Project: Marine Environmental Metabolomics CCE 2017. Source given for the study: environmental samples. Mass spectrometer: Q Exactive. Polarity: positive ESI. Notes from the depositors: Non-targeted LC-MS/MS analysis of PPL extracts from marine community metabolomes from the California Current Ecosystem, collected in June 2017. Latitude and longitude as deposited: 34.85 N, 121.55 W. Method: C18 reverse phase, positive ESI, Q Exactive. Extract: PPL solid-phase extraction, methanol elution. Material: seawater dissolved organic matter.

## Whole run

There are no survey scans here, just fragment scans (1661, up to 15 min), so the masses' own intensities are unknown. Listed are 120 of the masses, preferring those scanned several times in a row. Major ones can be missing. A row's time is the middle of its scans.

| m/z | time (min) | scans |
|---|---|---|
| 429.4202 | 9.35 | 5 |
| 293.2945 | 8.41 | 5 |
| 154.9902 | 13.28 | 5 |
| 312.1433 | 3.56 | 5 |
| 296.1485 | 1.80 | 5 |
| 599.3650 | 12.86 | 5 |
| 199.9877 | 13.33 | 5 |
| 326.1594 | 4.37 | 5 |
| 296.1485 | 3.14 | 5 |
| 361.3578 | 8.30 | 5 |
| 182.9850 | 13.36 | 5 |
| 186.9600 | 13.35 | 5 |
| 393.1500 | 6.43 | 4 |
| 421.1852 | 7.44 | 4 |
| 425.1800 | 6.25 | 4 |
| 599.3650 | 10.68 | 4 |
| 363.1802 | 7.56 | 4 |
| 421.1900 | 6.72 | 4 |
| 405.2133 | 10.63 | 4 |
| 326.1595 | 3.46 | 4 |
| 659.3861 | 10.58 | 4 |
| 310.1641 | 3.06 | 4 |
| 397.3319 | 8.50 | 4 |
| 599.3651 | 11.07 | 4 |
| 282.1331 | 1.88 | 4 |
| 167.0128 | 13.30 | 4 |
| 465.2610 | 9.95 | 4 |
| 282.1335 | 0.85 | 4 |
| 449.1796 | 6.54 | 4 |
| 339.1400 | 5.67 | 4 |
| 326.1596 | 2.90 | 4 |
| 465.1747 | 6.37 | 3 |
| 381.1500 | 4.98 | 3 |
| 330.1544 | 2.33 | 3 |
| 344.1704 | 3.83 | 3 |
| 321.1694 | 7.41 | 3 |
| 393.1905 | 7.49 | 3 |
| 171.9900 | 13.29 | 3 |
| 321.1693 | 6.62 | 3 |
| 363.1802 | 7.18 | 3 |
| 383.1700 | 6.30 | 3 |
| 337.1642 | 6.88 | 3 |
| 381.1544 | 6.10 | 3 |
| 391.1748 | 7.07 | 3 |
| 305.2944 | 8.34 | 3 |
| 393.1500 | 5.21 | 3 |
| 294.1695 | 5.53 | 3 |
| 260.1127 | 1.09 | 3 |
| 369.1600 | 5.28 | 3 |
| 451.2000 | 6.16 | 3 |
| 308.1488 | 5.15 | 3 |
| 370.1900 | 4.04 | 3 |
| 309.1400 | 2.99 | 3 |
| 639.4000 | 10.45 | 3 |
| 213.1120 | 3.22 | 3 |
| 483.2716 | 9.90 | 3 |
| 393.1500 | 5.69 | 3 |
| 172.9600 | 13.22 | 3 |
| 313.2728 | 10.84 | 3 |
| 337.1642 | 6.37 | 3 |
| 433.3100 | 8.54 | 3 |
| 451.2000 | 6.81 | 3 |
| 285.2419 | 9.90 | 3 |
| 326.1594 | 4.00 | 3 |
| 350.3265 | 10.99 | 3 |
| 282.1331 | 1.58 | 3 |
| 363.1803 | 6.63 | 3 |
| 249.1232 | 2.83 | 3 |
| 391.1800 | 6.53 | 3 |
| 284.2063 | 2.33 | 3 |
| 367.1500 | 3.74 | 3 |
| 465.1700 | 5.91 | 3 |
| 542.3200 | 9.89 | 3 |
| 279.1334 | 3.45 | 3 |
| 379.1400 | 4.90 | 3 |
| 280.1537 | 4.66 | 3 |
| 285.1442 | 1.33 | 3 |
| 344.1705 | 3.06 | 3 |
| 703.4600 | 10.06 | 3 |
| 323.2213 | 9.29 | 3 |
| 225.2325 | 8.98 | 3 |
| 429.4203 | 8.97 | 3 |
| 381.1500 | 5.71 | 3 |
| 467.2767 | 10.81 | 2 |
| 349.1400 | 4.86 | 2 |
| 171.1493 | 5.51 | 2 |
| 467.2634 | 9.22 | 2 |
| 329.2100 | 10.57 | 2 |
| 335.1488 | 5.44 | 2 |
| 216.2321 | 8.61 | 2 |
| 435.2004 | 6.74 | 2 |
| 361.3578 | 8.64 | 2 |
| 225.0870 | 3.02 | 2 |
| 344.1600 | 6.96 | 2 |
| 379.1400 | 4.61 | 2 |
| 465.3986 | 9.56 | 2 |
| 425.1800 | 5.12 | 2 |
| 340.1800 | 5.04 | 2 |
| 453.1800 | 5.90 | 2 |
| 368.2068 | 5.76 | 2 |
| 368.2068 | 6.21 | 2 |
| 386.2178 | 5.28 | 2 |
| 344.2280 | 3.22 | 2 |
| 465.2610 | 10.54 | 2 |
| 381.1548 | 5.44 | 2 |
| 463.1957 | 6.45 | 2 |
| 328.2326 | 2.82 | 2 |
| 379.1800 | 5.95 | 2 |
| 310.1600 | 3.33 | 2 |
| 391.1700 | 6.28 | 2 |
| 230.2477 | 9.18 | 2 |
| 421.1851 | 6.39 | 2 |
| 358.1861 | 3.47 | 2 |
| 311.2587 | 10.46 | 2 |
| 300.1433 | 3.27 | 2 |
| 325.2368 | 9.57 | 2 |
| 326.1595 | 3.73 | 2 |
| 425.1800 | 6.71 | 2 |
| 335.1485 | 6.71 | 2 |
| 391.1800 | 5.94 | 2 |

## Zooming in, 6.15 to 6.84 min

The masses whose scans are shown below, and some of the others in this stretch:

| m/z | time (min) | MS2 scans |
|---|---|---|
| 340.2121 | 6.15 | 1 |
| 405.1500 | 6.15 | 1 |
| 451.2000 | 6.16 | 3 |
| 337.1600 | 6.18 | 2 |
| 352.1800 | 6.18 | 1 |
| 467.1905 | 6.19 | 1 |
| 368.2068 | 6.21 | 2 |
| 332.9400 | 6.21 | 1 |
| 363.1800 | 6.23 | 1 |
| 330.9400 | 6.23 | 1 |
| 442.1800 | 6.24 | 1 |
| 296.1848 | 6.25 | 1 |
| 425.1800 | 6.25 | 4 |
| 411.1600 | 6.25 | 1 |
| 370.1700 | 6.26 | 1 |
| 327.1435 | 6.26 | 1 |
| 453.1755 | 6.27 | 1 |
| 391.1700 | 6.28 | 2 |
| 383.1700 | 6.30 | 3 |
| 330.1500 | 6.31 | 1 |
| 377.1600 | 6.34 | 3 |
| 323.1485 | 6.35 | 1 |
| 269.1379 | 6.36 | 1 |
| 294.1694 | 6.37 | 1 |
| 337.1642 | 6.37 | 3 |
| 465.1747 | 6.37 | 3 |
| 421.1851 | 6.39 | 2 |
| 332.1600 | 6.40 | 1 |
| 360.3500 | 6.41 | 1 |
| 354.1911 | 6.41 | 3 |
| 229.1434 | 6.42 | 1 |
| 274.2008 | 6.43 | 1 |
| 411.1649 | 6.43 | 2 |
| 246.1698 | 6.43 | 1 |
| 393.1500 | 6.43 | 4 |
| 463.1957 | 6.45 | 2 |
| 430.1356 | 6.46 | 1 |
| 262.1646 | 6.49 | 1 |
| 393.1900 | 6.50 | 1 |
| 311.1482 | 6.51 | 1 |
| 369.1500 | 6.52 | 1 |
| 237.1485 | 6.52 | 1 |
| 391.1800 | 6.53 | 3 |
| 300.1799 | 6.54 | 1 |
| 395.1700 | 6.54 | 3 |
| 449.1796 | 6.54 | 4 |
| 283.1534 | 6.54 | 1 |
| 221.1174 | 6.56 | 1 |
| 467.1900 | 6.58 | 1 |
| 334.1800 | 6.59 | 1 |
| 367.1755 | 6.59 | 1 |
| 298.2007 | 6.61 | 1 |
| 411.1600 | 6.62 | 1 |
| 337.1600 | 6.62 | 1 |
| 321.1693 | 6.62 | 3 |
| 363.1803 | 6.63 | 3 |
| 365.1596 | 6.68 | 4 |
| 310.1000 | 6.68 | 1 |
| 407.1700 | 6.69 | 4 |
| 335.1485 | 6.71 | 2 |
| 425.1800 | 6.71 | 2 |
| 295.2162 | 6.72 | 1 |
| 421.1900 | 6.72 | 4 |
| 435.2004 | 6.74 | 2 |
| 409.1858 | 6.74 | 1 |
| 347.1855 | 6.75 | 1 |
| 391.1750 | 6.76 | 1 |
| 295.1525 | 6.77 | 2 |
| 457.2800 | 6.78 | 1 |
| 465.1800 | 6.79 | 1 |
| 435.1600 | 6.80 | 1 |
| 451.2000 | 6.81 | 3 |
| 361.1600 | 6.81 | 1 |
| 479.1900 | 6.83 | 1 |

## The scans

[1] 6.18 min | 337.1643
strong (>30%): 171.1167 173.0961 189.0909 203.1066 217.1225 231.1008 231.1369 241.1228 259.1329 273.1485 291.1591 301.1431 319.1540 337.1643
The ion is C18H25O6+.
Peaks: 171.1167 C13H15+; 173.0961 C12H13O+; 189.0909 C12H13O2+; 203.1066 C13H15O2+; 217.1225 C14H17O2+; 231.1008 C14H15O3+; 241.1228 C16H17O2+; 259.1329 C16H19O3+ (loss of C2H6O3); 273.1485 C17H21O3+ (loss of CH2O2 + H2O); 291.1591 C17H23O4+ (loss of CH2O2); 301.1431 C18H21O4+ (loss of 2 H2O); 319.1540 C18H23O5+ (loss of H2O); 337.1643 precursor

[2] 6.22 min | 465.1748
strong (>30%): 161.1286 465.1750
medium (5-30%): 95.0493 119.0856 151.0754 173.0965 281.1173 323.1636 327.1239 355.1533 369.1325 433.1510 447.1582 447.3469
Tentative composition C23H29O10+.
Peaks: 95.0493 C6H7O+; 119.0856 C9H11+; 151.0754 C9H11O2+; 173.0965 C12H13O+; 281.1173 C18H17O3+; 323.1636 C21H23O3+; 327.1239 C19H19O5+; 355.1533 C21H23O5+; 369.1325 C21H21O6+; 433.1510 C22H25O9+ (loss of CH4O); 465.1750 precursor

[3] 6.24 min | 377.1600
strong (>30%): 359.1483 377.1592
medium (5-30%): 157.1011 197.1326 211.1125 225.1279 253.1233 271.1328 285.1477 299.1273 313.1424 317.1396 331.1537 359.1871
The ion is C20H25O7+.
Peaks: 197.1326 C15H17+; 211.1125 C15H15O+; 225.1279 C16H17O+; 253.1233 C17H17O2+; 271.1328 C17H19O3+; 285.1477 C18H21O3+ (loss of C2H4O4); 299.1273 C18H19O4+ (loss of C2H6O3); 313.1424 C19H21O4+ (loss of CH2O2 + H2O); 331.1537 C19H23O5+ (loss of CH2O2); 359.1483 C20H23O6+ (loss of H2O); 377.1592 precursor

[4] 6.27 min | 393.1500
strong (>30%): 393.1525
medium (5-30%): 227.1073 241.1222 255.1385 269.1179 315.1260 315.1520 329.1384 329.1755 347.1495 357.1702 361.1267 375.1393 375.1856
Likely calcium adduct ion: CaC15H31NO6S+.

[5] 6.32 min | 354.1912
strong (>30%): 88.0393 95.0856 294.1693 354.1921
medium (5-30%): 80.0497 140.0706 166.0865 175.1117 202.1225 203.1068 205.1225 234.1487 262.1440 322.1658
The ion is C18H28NO6+.
Peaks: 80.0497 C5H6N+; 88.0393 C3H6NO2+; 95.0856 C7H11+; 140.0706 C7H10NO2+; 166.0865 C9H12NO2+; 175.1117 C12H15O+; 202.1225 C13H16NO+; 203.1068 C13H15O2+; 205.1225 C13H17O2+; 234.1487 C14H20NO2+; 262.1440 C15H20NO3+ (loss of C3H8O3); 294.1693 C16H24NO4+ (loss of C2H4O2); 322.1658 C17H24NO5+ (loss of CH4O); 354.1921 precursor

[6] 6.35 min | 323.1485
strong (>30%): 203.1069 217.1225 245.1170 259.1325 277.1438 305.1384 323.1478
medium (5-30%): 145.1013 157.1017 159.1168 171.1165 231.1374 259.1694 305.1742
The ion is C17H23O6+.
Peaks: 159.1168 C12H15+; 171.1165 C13H15+; 203.1069 C13H15O2+; 217.1225 C14H17O2+; 231.1374 C15H19O2+ (loss of C2H4O4); 245.1170 C15H17O3+ (loss of C2H6O3); 259.1325 C16H19O3+ (loss of CH2O2 + H2O); 277.1438 C16H21O4+ (loss of CH2O2); 305.1384 C17H21O5+ (loss of H2O); 323.1478 precursor

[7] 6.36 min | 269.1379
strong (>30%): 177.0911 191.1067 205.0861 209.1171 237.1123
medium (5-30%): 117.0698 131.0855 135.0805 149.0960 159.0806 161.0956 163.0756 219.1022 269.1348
C14H21O5+; most likely C14H20O5 as [M+H]+. No structure assigned.
Peaks: 117.0698 C9H9+; 131.0855 C10H11+; 135.0805 C9H11O+; 149.0960 C10H13O+; 159.0806 C11H11O+; 161.0956 C11H13O+; 163.0756 C10H11O2+; 177.0911 C11H13O2+ (loss of C3H8O3); 191.1067 C12H15O2+ (loss of C2H6O3); 205.0861 C12H13O3+; 209.1171 C12H17O3+ (loss of C2H4O2); 219.1022 C13H15O3+; 237.1123 C13H17O4+ (loss of CH4O)

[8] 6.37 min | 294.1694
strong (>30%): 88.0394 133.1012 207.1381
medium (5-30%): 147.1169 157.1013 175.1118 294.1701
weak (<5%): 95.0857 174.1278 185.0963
The ion is C16H24NO4+. Class: Carboxylic acids and derivatives.
Peaks: 88.0394 C3H6NO2+; 95.0857 C7H11+; 133.1012 C10H13+; 147.1169 C11H15+; 174.1278 C12H16N+; 175.1118 C12H15O+; 185.0963 C13H13O+; 207.1381 C13H19O2+ (loss of C3H5NO2); 294.1701 precursor

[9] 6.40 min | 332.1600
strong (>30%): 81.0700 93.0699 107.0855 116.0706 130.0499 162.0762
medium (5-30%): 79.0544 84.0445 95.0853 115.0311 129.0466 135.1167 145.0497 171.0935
Tentative composition C17H22N3O4+. The call may need more than this one scan.
Peaks: 79.0544 C6H7+; 81.0700 C6H9+; 84.0445 C4H6NO+; 93.0699 C7H9+; 95.0853 C7H11+; 107.0855 C8H11+; 116.0706 C5H10NO2+; 130.0499 C5H8NO3+; 135.1167 C10H15+; 145.0497 C6H9O4+; 162.0762 C6H12NO4+

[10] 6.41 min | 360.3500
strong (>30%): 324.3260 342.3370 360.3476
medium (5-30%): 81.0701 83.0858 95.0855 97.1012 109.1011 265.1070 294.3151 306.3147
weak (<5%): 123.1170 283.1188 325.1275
Tentative composition C21H46NO3+.
Peaks: 81.0701 C6H9+; 83.0858 C6H11+; 95.0855 C7H11+; 97.1012 C7H13+; 109.1011 C8H13+; 123.1170 C9H15+; 294.3151 C20H40N+; 306.3147 C21H40N+ (loss of 3 H2O); 324.3260 C21H42NO+ (loss of 2 H2O); 342.3370 C21H44NO2+ (loss of H2O); 360.3476 precursor

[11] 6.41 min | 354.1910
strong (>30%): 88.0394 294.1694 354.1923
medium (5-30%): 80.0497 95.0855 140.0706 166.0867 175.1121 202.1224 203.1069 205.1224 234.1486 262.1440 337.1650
The ion is C18H28NO6+.
Peaks: 80.0497 C5H6N+; 88.0394 C3H6NO2+; 95.0855 C7H11+; 140.0706 C7H10NO2+; 166.0867 C9H12NO2+; 175.1121 C12H15O+; 202.1224 C13H16NO+; 203.1069 C13H15O2+; 205.1224 C13H17O2+; 234.1486 C14H20NO2+; 262.1440 C15H20NO3+ (loss of C3H8O3); 294.1694 C16H24NO4+ (loss of C2H4O2); 337.1650 C18H25O6+ (loss of NH3); 354.1923 precursor

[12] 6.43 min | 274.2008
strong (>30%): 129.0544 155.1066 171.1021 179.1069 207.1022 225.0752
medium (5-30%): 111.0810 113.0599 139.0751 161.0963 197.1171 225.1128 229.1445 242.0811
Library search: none. Tentative formulas, best first: C14H28NO4+, score 0.48. By mass alone: 171.1021 C9H15O3+, 155.1066 C9H15O2+, 129.0544 C6H9O3+, 113.0599 C6H9O2+, 111.0810 C7H11O+.

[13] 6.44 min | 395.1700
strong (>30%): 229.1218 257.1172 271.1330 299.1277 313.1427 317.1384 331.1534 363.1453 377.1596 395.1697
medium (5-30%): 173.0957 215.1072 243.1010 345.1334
C20H27O8+; most likely C20H26O8 as [M+H]+. No structure assigned.
Peaks: 173.0957 C12H13O+; 215.1072 C14H15O2+; 229.1218 C15H17O2+; 243.1010 C15H15O3+; 257.1172 C16H17O3+; 271.1330 C17H19O3+; 299.1277 C18H19O4+; 313.1427 C19H21O4+; 317.1384 C18H21O5+ (loss of C2H6O3); 331.1534 C19H23O5+ (loss of CH2O2 + H2O); 345.1334 C19H21O6+; 377.1596 C20H25O7+ (loss of H2O); 395.1697 precursor

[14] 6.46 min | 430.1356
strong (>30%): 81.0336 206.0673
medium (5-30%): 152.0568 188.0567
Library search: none. Formula: undetermined. By mass alone: 81.0336 C5H5O+.

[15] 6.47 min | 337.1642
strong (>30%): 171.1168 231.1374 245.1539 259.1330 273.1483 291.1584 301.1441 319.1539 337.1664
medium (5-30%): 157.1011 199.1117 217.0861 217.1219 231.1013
The ion is C18H25O6+.
Peaks: 171.1168 C13H15+; 199.1117 C14H15O+; 217.0861 C13H13O3+; 217.1219 C14H17O2+; 231.1013 C14H15O3+; 231.1374 C15H19O2+; 245.1539 C16H21O2+ (loss of C2H4O4); 259.1330 C16H19O3+ (loss of C2H6O3); 273.1483 C17H21O3+ (loss of CH2O2 + H2O); 291.1584 C17H23O4+ (loss of CH2O2); 301.1441 C18H21O4+ (loss of 2 H2O); 319.1539 C18H23O5+ (loss of H2O); 337.1664 precursor

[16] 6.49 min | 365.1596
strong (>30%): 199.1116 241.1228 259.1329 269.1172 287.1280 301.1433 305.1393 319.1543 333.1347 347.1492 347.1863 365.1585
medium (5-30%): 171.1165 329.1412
The ion is C19H25O7+.
Peaks: 171.1165 C13H15+; 199.1116 C14H15O+; 241.1228 C16H17O2+; 259.1329 C16H19O3+; 269.1172 C17H17O3+; 287.1280 C17H19O4+ (loss of C2H6O3); 301.1433 C18H21O4+ (loss of CH2O2 + H2O); 305.1393 C17H21O5+ (loss of C2H4O2); 319.1543 C18H23O5+ (loss of CH2O2); 347.1492 C19H23O6+ (loss of H2O); 365.1585 precursor

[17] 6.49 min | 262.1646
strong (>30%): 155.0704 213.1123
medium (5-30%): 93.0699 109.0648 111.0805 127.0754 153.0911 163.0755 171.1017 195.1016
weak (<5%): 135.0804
C12H24NO5+; most likely C12H20O5 as [M+NH4]+. No structure assigned. Some main peaks are unassigned, so the spectrum may be mixed.

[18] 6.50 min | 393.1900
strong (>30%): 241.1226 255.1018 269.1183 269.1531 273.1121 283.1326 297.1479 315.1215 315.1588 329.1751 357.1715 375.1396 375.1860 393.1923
C21H29O7+; most likely C21H28O7 as [M+H]+. No structure assigned.
Peaks: 241.1226 C16H17O2+; 269.1531 C18H21O2+; 273.1121 C16H17O4+; 283.1326 C18H19O3+; 297.1479 C19H21O3+; 315.1588 C19H23O4+ (loss of C2H6O3); 329.1751 C20H25O4+ (loss of CH2O2 + H2O); 393.1923 precursor

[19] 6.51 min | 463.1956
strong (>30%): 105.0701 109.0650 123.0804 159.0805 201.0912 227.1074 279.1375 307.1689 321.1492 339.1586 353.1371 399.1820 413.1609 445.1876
The ion is C24H31O9+.
Peaks: 105.0701 C8H9+; 109.0650 C7H9O+; 123.0804 C8H11O+; 159.0805 C11H11O+; 201.0912 C13H13O2+; 227.1074 C15H15O2+; 279.1375 C19H19O2+; 307.1689 C21H23O2+; 321.1492 C21H21O3+; 339.1586 C21H23O4+; 353.1371 C21H21O5+; 413.1609 C23H25O7+

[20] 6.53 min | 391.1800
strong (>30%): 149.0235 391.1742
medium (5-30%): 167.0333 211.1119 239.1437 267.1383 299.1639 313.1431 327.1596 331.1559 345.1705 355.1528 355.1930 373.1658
Likely calcium adduct ion: CaC17H34NO4Cl+.

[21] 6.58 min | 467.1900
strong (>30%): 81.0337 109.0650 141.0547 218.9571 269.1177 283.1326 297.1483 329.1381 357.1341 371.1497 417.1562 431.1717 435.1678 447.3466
Tentative composition C23H31O10+. A better scan would help confirm this.
Peaks: 81.0337 C5H5O+; 109.0650 C7H9O+; 141.0547 C7H9O3+; 269.1177 C17H17O3+; 283.1326 C18H19O3+; 297.1483 C19H21O3+; 329.1381 C19H21O5+; 357.1341 C20H21O6+; 371.1497 C21H23O6+; 431.1717 C23H27O8+ (loss of 2 H2O)

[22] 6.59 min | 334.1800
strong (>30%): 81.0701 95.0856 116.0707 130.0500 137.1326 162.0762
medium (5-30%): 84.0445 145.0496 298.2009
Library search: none. Tentative formulas, best first: C14H28N3O4S+, score 0.15. By mass alone: 162.0762 C6H12NO4+, 145.0496 C6H9O4+, 137.1326 C10H17+, 130.0500 C5H8NO3+, 116.0707 C5H10NO2+, 95.0856 C7H11+, 84.0445 C4H6NO+, 81.0701 C6H9+.

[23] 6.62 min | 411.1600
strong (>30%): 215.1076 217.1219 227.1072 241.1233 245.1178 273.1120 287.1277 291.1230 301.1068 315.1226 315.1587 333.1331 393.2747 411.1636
Likely calcium adduct ion: CaC15H33NO7S+. A better scan would help confirm this.

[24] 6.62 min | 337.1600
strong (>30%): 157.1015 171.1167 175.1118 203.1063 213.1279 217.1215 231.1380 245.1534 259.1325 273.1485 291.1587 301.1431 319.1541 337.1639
Likely calcium adduct ion: CaC13H31NO4S+.

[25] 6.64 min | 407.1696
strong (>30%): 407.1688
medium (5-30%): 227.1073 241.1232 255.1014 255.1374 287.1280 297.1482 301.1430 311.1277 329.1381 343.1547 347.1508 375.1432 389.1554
C21H27O8+; most likely C21H26O8 as [M+H]+. No structure assigned.
Peaks: 227.1073 C15H15O2+; 241.1232 C16H17O2+; 255.1014 C16H15O3+; 255.1374 C17H19O2+; 287.1280 C17H19O4+; 297.1482 C19H21O3+; 301.1430 C18H21O4+; 311.1277 C19H19O4+; 329.1381 C19H21O5+ (loss of C2H6O3); 343.1547 C20H23O5+ (loss of CH2O2 + H2O); 375.1432 C20H23O7+ (loss of CH4O); 407.1688 precursor

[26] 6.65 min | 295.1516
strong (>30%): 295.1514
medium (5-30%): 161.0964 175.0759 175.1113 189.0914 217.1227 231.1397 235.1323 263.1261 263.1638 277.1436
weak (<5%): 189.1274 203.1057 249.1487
Tentative composition C12H19N6O3+. The call may need more than this one scan.
Structure candidates for C12H18N6O3 [M+H]+, most likely first: Puromycin aminonucleoside, CN(C)c1ncnc2c1ncn2C1OC(CO)C(N)C1O (0.52); CN(C)c1ncnc2c1ncn2C1OC(CO)C(O)C1N (0.03); none of these (0.45)
Peaks: 175.1113 C10H13N3+•; 203.1057 C11H13N3O+•; 263.1261 C11H15N6O2+ (loss of CH4O); 295.1514 precursor

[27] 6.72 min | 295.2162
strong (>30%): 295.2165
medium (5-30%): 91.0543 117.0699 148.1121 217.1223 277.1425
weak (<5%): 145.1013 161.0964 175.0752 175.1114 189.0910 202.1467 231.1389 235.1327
The ion is C20H27N2+.

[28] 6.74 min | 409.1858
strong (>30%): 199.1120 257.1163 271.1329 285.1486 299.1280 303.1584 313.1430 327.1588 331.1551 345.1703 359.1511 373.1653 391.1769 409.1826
C21H29O8+; most likely C21H28O8 as [M+H]+. No structure assigned.
Peaks: 199.1120 C14H15O+; 257.1163 C16H17O3+; 271.1329 C17H19O3+; 285.1486 C18H21O3+; 299.1280 C18H19O4+; 303.1584 C18H23O4+; 313.1430 C19H21O4+; 327.1588 C20H23O4+; 331.1551 C19H23O5+ (loss of C2H6O3); 345.1703 C20H25O5+ (loss of CH2O2 + H2O); 373.1653 C21H25O6+ (loss of 2 H2O); 409.1826 precursor

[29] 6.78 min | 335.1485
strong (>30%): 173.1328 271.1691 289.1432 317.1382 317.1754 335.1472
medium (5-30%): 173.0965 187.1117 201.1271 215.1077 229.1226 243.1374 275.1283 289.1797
The ion is C18H23O6+.
Peaks: 173.0965 C12H13O+; 173.1328 C13H17+; 187.1117 C13H15O+; 201.1271 C14H17O+; 215.1077 C14H15O2+; 229.1226 C15H17O2+; 243.1374 C16H19O2+ (loss of C2H4O4); 275.1283 C16H19O4+ (loss of C2H4O2); 289.1432 C17H21O4+ (loss of CH2O2); 317.1382 C18H21O5+ (loss of H2O); 335.1472 precursor

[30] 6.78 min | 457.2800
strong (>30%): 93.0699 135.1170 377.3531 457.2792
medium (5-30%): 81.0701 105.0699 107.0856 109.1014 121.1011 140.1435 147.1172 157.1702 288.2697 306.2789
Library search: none. Formula: undetermined. By mass alone: 157.1702 C9H21N2+, 147.1172 C11H15+, 140.1435 C9H18N+, 135.1170 C10H15+, 121.1011 C9H13+, 109.1014 C8H13+, 107.0856 C8H11+, 105.0699 C8H9+, 93.0699 C7H9+, 81.0701 C6H9+.

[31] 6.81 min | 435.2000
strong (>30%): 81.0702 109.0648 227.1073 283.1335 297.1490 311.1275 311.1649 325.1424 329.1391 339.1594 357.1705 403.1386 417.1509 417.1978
Tentative composition C23H31O8+. A better scan would help confirm this.
Peaks: 81.0702 C6H9+; 109.0648 C7H9O+; 227.1073 C15H15O2+; 283.1335 C18H19O3+; 297.1490 C19H21O3+; 311.1649 C20H23O3+; 325.1424 C20H21O4+; 329.1391 C19H21O5+; 339.1594 C21H23O4+; 357.1705 C21H25O5+ (loss of C2H6O3)

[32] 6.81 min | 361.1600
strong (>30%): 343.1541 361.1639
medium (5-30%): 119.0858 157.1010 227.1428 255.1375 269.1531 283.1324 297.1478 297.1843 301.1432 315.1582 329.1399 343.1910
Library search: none. Formula: undetermined. By mass alone: 119.0858 C9H11+.

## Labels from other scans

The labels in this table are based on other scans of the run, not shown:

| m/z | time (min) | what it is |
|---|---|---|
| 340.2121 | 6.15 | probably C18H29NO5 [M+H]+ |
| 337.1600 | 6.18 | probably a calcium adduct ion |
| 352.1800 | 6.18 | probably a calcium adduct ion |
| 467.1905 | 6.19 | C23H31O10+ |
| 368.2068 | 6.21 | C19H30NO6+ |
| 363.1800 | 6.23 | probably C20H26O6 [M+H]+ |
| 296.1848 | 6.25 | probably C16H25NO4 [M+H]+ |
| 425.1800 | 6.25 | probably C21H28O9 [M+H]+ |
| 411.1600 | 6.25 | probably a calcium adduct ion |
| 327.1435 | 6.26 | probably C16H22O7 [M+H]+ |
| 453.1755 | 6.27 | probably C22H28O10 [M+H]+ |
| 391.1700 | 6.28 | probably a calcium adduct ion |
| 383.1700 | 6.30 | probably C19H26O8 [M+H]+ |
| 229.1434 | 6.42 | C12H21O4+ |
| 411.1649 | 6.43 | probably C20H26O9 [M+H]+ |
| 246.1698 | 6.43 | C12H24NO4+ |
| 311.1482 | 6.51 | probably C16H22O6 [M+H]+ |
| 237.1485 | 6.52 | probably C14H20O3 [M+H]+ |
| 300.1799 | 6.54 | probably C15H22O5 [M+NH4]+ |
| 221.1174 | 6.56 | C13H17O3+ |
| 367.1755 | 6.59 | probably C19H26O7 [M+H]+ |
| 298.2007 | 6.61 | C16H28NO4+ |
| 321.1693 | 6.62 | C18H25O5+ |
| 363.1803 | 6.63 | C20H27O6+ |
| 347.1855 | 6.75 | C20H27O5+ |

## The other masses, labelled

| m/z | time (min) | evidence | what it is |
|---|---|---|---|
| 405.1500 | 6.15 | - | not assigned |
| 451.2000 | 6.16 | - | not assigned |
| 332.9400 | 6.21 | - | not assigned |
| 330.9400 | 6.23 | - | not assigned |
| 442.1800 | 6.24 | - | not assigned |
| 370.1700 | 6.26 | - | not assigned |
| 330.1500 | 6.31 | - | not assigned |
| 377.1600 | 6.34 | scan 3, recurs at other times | C20H25O7+ (perhaps background, or a peak's tail) |
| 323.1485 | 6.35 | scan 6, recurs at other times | C17H23O6+ (perhaps background, or a peak's tail) |
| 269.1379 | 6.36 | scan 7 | probably C14H20O5 [M+H]+ |
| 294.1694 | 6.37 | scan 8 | C16H24NO4+ |
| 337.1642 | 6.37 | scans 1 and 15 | C18H25O6+ |
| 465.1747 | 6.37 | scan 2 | tentatively C23H29O10+ |
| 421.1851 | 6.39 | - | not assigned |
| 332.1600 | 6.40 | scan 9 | tentatively C17H22N3O4+ |
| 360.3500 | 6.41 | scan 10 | tentatively C21H46NO3+ |
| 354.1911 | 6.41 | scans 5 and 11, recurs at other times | C18H28NO6+ (perhaps background, or a peak's tail) |
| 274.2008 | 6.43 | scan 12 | not assigned |
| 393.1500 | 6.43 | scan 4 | probably a calcium adduct ion |
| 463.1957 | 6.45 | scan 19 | C24H31O9+ |
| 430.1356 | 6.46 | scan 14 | not assigned |
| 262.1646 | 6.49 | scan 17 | probably C12H20O5 [M+NH4]+ (the spectrum may be mixed) |
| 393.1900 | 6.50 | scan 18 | probably C21H28O7 [M+H]+ |
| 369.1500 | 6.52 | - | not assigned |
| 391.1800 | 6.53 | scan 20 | probably a calcium adduct ion |
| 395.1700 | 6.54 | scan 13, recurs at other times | probably C20H26O8 [M+H]+ (perhaps background, or a peak's tail) |
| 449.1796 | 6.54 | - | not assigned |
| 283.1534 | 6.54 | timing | probably [M+H]+ of the molecule that gives 300.1799 (C15H22O5) |
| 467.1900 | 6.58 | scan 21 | tentatively C23H31O10+ |
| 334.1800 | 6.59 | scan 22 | not assigned |
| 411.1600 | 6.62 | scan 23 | probably a calcium adduct ion |
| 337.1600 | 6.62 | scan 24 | probably a calcium adduct ion |
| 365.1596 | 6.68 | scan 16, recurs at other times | C19H25O7+ (perhaps background, or a peak's tail) |
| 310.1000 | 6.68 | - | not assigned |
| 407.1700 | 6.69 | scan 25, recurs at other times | probably C21H26O8 [M+H]+ (perhaps background, or a peak's tail) |
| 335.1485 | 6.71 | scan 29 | C18H23O6+ |
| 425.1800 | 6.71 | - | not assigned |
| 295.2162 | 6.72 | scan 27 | probably C20H27N2+ |
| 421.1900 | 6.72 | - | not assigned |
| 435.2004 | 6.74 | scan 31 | tentatively C23H31O8+ |
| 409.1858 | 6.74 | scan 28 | probably C21H28O8 [M+H]+ |
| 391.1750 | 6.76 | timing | probably [M+H-H2O]+ of the molecule that gives 409.1858 (C21H28O8) |
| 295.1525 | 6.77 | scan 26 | tentatively C12H19N6O3+ |
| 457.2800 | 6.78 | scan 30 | not assigned |
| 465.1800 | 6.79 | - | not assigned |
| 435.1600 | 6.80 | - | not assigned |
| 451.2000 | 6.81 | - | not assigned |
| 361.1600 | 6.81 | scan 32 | not assigned |
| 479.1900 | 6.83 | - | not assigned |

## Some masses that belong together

- At 6.54 min, 2 masses probably come from one molecule, C15H22O5: 300.1799 [M+NH4]+ and 283.1534 [M+H]+.
- At 6.74 min, 2 masses probably come from one molecule, C21H28O8: 409.1858 [M+H]+ and 391.1750 [M+H-H2O]+.